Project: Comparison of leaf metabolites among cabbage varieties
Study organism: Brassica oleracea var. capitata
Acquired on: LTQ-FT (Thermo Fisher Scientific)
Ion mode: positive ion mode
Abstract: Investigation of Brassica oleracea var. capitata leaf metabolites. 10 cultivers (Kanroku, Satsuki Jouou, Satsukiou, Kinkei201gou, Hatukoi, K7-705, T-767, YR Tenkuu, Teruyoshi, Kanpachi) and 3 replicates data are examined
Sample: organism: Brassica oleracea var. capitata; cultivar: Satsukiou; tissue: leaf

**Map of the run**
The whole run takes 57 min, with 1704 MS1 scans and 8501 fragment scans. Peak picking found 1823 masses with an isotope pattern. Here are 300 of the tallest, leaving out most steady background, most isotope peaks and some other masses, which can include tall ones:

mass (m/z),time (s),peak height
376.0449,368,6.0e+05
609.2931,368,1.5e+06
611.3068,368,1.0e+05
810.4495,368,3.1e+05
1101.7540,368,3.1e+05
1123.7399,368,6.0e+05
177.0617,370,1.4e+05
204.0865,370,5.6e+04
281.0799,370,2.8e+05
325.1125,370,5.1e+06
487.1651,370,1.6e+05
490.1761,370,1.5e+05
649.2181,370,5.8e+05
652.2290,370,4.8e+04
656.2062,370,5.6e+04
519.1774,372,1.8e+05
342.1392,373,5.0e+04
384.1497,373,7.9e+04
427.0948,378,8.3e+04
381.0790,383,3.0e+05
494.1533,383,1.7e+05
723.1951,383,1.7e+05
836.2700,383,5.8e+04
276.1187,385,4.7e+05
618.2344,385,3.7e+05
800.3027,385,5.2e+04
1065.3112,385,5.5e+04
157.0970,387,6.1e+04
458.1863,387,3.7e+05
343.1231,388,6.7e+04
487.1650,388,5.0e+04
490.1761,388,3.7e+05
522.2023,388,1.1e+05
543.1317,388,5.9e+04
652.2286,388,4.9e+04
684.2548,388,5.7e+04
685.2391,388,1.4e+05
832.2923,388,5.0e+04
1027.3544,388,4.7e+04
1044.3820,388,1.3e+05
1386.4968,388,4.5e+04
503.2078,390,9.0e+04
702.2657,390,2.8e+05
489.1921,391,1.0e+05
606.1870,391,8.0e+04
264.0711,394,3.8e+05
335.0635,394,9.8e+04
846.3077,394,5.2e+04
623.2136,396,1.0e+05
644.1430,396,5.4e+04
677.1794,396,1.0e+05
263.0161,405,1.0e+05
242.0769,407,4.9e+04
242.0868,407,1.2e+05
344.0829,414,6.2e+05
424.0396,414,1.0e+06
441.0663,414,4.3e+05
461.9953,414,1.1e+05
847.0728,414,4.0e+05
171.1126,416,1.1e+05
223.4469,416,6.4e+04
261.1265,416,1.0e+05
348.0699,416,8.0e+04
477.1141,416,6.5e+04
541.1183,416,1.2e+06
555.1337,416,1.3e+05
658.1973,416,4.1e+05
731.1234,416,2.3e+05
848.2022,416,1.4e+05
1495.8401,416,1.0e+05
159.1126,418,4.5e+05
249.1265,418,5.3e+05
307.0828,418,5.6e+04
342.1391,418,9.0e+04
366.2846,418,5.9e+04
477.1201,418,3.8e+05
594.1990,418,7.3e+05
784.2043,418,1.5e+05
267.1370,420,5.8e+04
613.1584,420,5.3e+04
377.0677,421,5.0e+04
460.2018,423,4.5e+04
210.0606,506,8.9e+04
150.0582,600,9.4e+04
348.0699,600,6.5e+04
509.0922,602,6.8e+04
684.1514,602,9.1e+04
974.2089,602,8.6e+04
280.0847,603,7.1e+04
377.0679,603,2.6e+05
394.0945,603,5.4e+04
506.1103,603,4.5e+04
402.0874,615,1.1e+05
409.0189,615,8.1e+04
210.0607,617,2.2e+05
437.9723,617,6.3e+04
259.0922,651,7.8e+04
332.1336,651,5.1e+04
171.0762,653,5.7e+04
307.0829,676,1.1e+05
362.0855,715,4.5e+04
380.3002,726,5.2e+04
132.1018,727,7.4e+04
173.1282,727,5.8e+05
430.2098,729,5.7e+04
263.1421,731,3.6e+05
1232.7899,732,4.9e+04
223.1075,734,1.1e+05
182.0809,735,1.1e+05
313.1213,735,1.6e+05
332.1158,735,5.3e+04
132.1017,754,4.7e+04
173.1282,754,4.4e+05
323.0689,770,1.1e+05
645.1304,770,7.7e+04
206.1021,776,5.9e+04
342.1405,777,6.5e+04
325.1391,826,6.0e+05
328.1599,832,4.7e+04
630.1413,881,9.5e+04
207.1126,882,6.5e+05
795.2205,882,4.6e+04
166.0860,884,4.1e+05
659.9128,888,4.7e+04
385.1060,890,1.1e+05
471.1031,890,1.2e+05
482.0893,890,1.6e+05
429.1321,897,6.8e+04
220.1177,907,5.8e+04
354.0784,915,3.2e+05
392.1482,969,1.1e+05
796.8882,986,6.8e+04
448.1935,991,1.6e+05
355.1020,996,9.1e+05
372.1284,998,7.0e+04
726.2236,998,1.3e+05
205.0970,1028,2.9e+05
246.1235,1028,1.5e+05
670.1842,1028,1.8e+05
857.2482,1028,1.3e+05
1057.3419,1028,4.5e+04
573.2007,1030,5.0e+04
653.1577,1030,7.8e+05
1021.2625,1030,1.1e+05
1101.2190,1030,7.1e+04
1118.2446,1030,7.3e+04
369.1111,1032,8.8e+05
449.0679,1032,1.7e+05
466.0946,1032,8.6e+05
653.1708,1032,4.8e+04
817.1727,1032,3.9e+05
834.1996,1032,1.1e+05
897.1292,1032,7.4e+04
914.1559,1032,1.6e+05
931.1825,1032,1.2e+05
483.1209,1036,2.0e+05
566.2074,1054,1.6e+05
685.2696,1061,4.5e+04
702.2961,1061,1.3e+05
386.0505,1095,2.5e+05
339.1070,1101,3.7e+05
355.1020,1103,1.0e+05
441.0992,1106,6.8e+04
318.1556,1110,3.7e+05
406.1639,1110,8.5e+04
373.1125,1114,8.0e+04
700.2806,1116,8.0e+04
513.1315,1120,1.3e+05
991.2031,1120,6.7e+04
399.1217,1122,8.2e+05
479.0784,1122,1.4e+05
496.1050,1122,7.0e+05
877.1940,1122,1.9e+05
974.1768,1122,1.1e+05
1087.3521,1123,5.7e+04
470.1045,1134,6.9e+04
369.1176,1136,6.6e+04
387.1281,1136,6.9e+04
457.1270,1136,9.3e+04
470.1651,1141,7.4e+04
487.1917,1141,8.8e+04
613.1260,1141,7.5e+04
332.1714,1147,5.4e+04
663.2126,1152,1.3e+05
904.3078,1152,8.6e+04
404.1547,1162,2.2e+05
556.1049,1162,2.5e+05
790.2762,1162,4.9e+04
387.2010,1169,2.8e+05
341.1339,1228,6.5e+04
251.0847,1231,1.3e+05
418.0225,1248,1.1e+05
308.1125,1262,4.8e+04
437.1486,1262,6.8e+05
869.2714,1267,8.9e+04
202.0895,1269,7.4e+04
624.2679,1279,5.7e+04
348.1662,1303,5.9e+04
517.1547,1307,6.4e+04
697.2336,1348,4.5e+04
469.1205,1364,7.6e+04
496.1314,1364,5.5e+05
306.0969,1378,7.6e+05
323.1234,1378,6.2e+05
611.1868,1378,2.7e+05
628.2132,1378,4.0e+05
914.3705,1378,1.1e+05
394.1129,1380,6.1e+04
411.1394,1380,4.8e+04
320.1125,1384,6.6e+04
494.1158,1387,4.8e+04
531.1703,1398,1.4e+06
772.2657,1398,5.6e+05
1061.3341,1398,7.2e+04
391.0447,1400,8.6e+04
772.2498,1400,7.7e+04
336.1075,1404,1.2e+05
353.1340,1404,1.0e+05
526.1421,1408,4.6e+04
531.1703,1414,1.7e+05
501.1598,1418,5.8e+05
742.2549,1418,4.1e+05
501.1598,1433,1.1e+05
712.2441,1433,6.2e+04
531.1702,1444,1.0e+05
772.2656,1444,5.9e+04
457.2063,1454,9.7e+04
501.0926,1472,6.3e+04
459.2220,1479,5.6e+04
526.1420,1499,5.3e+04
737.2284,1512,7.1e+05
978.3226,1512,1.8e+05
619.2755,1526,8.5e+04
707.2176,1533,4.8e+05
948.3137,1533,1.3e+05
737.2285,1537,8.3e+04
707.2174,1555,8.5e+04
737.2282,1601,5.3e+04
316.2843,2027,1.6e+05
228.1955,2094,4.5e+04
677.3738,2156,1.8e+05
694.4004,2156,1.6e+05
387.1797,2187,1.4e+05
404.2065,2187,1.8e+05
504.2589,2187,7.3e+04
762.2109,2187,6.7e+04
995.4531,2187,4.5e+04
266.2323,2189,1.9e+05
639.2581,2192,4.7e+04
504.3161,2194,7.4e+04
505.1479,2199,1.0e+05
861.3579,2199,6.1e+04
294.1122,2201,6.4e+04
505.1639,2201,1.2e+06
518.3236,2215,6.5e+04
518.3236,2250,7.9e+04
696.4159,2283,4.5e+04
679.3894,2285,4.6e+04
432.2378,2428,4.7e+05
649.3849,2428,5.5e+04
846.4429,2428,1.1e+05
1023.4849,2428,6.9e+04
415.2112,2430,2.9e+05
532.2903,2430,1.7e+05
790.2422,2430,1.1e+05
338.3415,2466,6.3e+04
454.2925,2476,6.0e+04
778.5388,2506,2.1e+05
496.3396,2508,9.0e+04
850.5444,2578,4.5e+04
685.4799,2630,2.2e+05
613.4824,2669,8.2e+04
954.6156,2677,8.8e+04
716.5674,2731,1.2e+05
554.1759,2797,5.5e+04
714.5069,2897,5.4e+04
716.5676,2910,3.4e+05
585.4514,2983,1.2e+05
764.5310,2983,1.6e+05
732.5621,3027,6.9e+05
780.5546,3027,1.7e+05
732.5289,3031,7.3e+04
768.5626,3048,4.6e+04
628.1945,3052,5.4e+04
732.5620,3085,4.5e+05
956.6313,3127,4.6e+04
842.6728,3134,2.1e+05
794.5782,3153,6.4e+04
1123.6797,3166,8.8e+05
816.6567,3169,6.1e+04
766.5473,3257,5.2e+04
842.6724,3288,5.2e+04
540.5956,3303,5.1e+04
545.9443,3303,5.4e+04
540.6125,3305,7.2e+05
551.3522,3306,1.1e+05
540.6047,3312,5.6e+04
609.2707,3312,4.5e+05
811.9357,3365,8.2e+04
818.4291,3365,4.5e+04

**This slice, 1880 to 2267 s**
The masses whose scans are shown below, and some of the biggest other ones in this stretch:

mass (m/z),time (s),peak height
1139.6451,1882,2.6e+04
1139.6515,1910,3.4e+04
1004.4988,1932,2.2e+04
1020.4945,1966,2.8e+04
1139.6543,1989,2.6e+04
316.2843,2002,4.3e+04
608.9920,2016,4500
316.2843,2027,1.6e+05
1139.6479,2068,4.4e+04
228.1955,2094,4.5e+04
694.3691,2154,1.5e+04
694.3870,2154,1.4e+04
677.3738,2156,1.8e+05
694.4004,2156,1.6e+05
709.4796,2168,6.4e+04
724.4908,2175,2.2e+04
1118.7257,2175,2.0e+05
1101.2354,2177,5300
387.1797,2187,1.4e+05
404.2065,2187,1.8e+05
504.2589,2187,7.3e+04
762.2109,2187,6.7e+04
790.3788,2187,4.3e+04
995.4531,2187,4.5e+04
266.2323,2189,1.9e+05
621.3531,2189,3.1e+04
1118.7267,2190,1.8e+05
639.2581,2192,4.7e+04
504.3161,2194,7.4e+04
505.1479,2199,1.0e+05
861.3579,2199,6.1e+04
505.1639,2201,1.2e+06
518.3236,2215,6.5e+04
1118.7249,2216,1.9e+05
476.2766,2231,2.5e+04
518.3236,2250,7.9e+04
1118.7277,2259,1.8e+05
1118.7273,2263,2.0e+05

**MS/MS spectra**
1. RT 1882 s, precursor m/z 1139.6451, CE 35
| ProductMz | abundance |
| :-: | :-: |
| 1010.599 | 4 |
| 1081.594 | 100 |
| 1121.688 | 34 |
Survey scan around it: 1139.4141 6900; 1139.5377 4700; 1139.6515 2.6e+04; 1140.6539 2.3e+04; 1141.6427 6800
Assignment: [M+K]+ of C60H92N8O11; a weak lead is Aureobasidin A, CCC(C)C1NC(=O)C2CCCN2C(=O)C(Cc2ccccc2)N(C)C(=O)C(Cc2ccccc2)NC(=O)C(C(C)C)N(C)C(=O)C(C(C)CC)OC(=O)C(C(C)(C)O)N(C)C(=O)C(CC(C)C)NC(=O)C(C(C)C)N(C)C1=O or something close to it. This ion alone may not settle the call. (p = 0.68).
Peak formulas, by exact mass:
1081.594 C58H86KN6O11+ (loss of C2H6N2)

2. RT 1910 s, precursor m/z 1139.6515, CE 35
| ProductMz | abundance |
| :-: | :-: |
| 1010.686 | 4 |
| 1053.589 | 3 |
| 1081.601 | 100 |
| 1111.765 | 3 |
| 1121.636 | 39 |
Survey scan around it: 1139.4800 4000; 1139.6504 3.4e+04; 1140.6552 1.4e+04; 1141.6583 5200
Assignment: [M+K]+ of C60H92N8O11; a weak lead is Aureobasidin A, CCC(C)C1NC(=O)C2CCCN2C(=O)C(Cc2ccccc2)N(C)C(=O)C(Cc2ccccc2)NC(=O)C(C(C)C)N(C)C(=O)C(C(C)CC)OC(=O)C(C(C)(C)O)N(C)C(=O)C(CC(C)C)NC(=O)C(C(C)C)N(C)C1=O or something close to it. This ion alone may not settle the call. (p = 0.67).
Peak formulas, by exact mass:
1121.636 C60H90KN8O10+ (loss of H2O)

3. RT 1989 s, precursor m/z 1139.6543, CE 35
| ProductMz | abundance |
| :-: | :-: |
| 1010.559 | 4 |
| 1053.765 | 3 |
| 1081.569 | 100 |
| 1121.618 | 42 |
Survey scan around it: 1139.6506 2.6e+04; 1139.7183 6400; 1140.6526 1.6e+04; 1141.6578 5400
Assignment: [M+K]+ of C60H92N8O11; a weak lead is Aureobasidin A, CCC(C)C1NC(=O)C2CCCN2C(=O)C(Cc2ccccc2)N(C)C(=O)C(Cc2ccccc2)NC(=O)C(C(C)C)N(C)C(=O)C(C(C)CC)OC(=O)C(C(C)(C)O)N(C)C(=O)C(CC(C)C)NC(=O)C(C(C)C)N(C)C1=O or something close to it. This ion alone may not settle the call. (p = 0.51).
Peak formulas, by exact mass:
1081.569 C56H82KN8O11+ (loss of C4H10)

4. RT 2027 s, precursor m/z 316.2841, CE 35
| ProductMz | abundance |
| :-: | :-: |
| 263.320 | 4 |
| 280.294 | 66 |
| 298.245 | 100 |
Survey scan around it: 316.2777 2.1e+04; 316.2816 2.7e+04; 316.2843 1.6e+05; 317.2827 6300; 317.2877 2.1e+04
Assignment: The ion is C18H38NO3+. A better scan would help confirm this. Much of the strong signal is not assigned to this ion.

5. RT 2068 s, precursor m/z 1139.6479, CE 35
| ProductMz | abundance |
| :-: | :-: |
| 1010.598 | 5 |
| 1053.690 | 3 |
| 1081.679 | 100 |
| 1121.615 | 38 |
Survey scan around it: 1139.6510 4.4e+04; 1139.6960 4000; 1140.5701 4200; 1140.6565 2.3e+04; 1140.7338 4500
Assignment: [M+K]+ of C60H92N8O11; a weak lead is Aureobasidin A, CCC(C)C1NC(=O)C2CCCN2C(=O)C(Cc2ccccc2)N(C)C(=O)C(Cc2ccccc2)NC(=O)C(C(C)C)N(C)C(=O)C(C(C)CC)OC(=O)C(C(C)(C)O)N(C)C(=O)C(CC(C)C)NC(=O)C(C(C)C)N(C)C1=O or something close to it. This ion alone may not settle the call. (p = 0.65).
Peak formulas, by exact mass:
1081.679 C60H89N8O10+

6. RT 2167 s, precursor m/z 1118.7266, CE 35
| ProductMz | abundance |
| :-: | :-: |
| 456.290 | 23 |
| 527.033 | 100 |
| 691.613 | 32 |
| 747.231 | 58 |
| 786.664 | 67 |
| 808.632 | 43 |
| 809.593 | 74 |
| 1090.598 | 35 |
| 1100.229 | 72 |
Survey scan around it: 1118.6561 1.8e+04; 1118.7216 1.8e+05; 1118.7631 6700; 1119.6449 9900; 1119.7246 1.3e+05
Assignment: Best ion formula, uncertain: C60H96N9O11+. This ion alone may not settle the call. Much of the strong signal is not assigned to this ion.

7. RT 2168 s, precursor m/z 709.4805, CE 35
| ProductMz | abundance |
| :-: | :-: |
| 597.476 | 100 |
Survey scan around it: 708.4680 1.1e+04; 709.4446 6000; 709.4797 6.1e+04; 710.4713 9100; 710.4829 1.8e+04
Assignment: [M+Na]+ of C38H71O8P; a weak lead is CCCCCC=CCC=CCCCCCCCC(=O)OC(COC(=O)CCCCCCCCCCCCCCC)COP(=O)(O)OC or something close to it. (p = 0.52).
Structure candidates for C38H71O8P [M+Na]+, most likely first:
0.32 CCCCCC=CCC=CCCCCCCCC(=O)OC(COC(=O)CCCCCCCCCCCCCCC)COP(=O)(O)OC
0.68 other

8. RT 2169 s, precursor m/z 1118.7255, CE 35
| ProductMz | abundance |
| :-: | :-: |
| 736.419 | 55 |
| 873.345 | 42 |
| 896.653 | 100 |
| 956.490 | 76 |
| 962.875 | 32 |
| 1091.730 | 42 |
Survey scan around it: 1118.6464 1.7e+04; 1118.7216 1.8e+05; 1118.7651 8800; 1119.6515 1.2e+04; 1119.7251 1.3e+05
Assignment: Best ion formula, uncertain: C60H96N9O11+. This ion alone may not settle the call. Much of the strong signal is not assigned to this ion.

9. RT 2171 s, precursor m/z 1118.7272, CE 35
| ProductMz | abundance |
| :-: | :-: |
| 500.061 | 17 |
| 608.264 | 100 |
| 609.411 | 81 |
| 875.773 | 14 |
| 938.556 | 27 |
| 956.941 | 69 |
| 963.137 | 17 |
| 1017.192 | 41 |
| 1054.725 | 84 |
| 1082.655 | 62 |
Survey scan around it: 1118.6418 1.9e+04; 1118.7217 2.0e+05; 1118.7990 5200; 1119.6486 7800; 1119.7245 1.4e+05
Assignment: Best ion formula, uncertain: C60H96N9O11+. This ion alone may not settle the call. Much of the strong signal is not assigned to this ion.

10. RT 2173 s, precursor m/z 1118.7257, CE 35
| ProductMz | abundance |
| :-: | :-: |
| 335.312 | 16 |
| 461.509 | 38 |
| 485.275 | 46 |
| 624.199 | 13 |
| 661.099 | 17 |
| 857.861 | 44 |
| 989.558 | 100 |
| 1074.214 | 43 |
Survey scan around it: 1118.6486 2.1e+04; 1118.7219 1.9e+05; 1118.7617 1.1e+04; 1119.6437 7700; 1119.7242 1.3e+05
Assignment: Best ion formula, uncertain: C60H96N9O11+. This ion alone may not settle the call.

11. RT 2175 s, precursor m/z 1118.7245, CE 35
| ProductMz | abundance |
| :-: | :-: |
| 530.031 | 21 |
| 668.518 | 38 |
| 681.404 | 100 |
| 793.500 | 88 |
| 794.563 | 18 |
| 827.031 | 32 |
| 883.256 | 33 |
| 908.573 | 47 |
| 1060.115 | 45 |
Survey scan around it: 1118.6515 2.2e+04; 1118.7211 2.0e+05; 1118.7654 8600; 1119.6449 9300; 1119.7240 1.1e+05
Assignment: [M+NH4]+ of C60H92N8O11; a weak lead is Aureobasidin A, CCC(C)C1NC(=O)C2CCCN2C(=O)C(Cc2ccccc2)N(C)C(=O)C(Cc2ccccc2)NC(=O)C(C(C)C)N(C)C(=O)C(C(C)CC)OC(=O)C(C(C)(C)O)N(C)C(=O)C(CC(C)C)NC(=O)C(C(C)C)N(C)C1=O or something close to it. This ion alone may not settle the call. (p = 0.51)

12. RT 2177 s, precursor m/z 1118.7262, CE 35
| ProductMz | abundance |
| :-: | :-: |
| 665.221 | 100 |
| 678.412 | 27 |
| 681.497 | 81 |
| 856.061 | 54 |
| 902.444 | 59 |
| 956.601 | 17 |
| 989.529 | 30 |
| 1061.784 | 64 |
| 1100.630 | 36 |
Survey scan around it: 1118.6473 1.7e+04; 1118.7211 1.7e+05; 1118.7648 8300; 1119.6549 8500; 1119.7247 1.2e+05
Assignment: Best ion formula, uncertain: C60H96N9O11+. This ion alone may not settle the call. Much of the strong signal is not assigned to this ion.

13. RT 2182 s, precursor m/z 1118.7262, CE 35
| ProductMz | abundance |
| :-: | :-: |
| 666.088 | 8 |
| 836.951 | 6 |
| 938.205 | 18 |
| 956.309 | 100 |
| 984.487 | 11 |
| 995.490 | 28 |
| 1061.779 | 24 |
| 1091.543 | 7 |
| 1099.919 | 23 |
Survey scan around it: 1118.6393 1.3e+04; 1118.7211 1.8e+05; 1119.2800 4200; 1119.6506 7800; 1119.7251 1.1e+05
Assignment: Best ion formula, uncertain: C60H96N9O11+. This ion alone may not settle the call. Much of the strong signal is not assigned to this ion.

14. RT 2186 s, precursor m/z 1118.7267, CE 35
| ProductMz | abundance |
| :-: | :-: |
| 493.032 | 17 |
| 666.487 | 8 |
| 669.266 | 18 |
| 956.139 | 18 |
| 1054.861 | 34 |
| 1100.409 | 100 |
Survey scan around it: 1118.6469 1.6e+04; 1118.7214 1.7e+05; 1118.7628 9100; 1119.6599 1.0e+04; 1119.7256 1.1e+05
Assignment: Best ion formula, uncertain: C60H96N9O11+. This ion alone may not settle the call. Much of the strong signal is not assigned to this ion.

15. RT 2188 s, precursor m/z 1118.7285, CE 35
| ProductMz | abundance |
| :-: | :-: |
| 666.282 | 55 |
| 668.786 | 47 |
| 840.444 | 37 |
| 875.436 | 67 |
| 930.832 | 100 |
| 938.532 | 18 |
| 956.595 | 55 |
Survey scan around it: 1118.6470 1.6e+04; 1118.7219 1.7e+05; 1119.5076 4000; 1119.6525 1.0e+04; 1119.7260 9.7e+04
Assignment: Best ion formula, uncertain: C60H96N9O11+. This ion alone may not settle the call. (p = 0.86).
Peak formulas, by exact mass:
938.532 C47H72N9O11+ (loss of C13H24)

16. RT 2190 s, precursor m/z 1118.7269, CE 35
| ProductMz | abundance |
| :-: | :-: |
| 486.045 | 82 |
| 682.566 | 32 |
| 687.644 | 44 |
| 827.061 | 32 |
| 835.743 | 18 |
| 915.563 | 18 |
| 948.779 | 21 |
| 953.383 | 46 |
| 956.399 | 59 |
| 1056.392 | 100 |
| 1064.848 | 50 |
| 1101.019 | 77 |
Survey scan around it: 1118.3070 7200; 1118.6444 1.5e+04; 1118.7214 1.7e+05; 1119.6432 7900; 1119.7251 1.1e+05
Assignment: Best ion formula, uncertain: C60H96N9O11+. This ion alone may not settle the call. Much of the strong signal is not assigned to this ion.

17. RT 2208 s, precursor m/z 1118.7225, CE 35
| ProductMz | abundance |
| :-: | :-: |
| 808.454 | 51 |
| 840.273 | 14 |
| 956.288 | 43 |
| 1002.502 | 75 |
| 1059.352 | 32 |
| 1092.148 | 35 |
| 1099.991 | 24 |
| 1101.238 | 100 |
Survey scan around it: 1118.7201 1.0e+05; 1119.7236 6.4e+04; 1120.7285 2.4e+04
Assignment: Best ion formula, uncertain: C60H96N9O11+. This ion alone may not settle the call. Much of the strong signal is not assigned to this ion.

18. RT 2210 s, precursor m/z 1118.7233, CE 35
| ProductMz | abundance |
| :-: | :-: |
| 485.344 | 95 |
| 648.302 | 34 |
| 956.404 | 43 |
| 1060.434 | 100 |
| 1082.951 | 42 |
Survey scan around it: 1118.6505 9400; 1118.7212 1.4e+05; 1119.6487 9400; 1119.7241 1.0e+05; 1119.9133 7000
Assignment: Best ion formula, uncertain: C60H96N9O11+. This ion alone may not settle the call. Much of the strong signal is not assigned to this ion.

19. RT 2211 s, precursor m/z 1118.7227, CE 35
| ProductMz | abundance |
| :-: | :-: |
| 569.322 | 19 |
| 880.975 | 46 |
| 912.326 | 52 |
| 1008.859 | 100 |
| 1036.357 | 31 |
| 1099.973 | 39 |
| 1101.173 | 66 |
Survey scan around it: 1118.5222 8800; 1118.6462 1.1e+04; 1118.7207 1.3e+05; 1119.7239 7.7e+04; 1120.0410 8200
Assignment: Best ion formula, uncertain: C60H96N9O11+. This ion alone may not settle the call. Much of the strong signal is not assigned to this ion.

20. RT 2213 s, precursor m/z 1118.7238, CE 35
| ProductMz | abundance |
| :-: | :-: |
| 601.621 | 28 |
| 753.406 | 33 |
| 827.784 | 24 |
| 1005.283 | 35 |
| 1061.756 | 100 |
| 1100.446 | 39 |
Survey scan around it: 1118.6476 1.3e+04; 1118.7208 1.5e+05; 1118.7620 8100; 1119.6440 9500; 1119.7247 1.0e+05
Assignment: Best ion formula, uncertain: C60H96N9O11+. This ion alone may not settle the call. Much of the strong signal is not assigned to this ion.

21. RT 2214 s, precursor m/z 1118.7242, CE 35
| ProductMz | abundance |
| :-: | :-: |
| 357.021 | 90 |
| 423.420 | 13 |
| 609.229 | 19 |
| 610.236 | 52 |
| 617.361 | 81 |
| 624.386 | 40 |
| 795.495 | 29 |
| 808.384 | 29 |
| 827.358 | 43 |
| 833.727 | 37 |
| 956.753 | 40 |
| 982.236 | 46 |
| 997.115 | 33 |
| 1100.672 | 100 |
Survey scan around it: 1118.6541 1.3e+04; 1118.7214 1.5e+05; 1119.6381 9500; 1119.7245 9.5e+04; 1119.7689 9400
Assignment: Best ion formula, uncertain: C60H96N9O11+. This ion alone may not settle the call. (p = 0.85).
Peak formulas, by exact mass:
808.384 C40H54N7O11+

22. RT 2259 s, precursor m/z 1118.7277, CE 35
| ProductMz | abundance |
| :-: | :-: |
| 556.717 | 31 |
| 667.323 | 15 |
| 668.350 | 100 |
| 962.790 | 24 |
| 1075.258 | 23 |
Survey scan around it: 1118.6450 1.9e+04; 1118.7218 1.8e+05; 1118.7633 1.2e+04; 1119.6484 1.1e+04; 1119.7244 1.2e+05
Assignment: Best ion formula, uncertain: C60H96N9O11+. This ion alone may not settle the call. (p = 0.66)

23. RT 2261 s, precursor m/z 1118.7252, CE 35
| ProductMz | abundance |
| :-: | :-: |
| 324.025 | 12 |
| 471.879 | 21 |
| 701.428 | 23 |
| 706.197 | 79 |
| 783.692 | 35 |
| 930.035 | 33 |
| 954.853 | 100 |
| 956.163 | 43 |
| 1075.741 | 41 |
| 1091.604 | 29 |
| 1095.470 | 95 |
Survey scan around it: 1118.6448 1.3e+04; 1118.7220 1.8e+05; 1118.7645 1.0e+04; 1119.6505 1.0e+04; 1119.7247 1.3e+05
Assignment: Best ion formula, uncertain: C60H96N9O11+. This ion alone may not settle the call. Much of the strong signal is not assigned to this ion.

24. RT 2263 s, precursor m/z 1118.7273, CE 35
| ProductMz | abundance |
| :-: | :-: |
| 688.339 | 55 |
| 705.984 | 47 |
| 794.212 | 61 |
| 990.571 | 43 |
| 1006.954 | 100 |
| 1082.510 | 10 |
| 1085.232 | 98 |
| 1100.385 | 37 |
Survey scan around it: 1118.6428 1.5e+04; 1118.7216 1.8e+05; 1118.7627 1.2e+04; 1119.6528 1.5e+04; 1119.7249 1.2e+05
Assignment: Best ion formula, uncertain: C60H96N9O11+. This ion alone may not settle the call. Much of the strong signal is not assigned to this ion.

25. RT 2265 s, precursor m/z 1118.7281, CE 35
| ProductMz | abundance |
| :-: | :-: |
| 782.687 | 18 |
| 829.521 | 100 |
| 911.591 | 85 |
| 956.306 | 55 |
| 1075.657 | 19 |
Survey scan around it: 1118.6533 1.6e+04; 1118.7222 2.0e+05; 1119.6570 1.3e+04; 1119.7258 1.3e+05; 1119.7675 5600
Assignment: Best ion formula, uncertain: C60H96N9O11+. This ion alone may not settle the call. (p = 0.71)

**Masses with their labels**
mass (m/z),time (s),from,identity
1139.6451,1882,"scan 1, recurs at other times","tentatively Aureobasidin A or an isomer, C60H92N8O11 [M+K]+ (perhaps background, or a peak's tail)"
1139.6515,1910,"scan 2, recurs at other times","tentatively Aureobasidin A or an isomer, C60H92N8O11 [M+K]+ (perhaps background, or a peak's tail)"
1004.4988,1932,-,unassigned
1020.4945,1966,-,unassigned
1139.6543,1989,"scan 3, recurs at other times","tentatively Aureobasidin A or an isomer, C60H92N8O11 [M+K]+ (perhaps background, or a peak's tail)"
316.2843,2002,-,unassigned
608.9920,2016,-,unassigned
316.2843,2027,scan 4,probably C18H38NO3+ (the spectrum may be mixed)
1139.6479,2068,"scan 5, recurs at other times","tentatively Aureobasidin A or an isomer, C60H92N8O11 [M+K]+ (perhaps background, or a peak's tail)"
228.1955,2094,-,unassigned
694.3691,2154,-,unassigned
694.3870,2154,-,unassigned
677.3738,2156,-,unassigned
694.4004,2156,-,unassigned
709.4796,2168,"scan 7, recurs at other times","tentatively CCCCCC=CCC=CCCCCCCCC(=O)OC(COC(=O)CCCCCCCCCCCCCCC)COP(=O)(O)OC or an isomer, C38H71O8P [M+Na]+ (perhaps background, or a peak's tail)"
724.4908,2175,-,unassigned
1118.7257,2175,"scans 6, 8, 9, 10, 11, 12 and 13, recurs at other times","tentatively Aureobasidin A or an isomer, C60H92N8O11 [M+NH4]+ (perhaps background, or a peak's tail)"
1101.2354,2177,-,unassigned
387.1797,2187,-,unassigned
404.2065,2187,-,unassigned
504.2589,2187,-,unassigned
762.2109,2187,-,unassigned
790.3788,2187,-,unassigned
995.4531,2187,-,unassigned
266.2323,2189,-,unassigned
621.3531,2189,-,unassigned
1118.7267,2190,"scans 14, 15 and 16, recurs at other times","tentatively C60H96N9O11+ (the spectrum may be mixed) (perhaps background, or a peak's tail)"
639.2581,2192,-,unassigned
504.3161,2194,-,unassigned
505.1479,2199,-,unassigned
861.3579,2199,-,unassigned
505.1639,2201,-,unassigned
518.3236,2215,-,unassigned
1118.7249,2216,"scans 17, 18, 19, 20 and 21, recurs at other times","tentatively C60H96N9O11+ (the spectrum may be mixed) (perhaps background, or a peak's tail)"
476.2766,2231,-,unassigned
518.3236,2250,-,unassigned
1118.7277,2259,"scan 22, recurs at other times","tentatively C60H96N9O11+ (perhaps background, or a peak's tail)"
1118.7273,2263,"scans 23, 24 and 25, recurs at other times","tentatively C60H96N9O11+ (the spectrum may be mixed) (perhaps background, or a peak's tail)"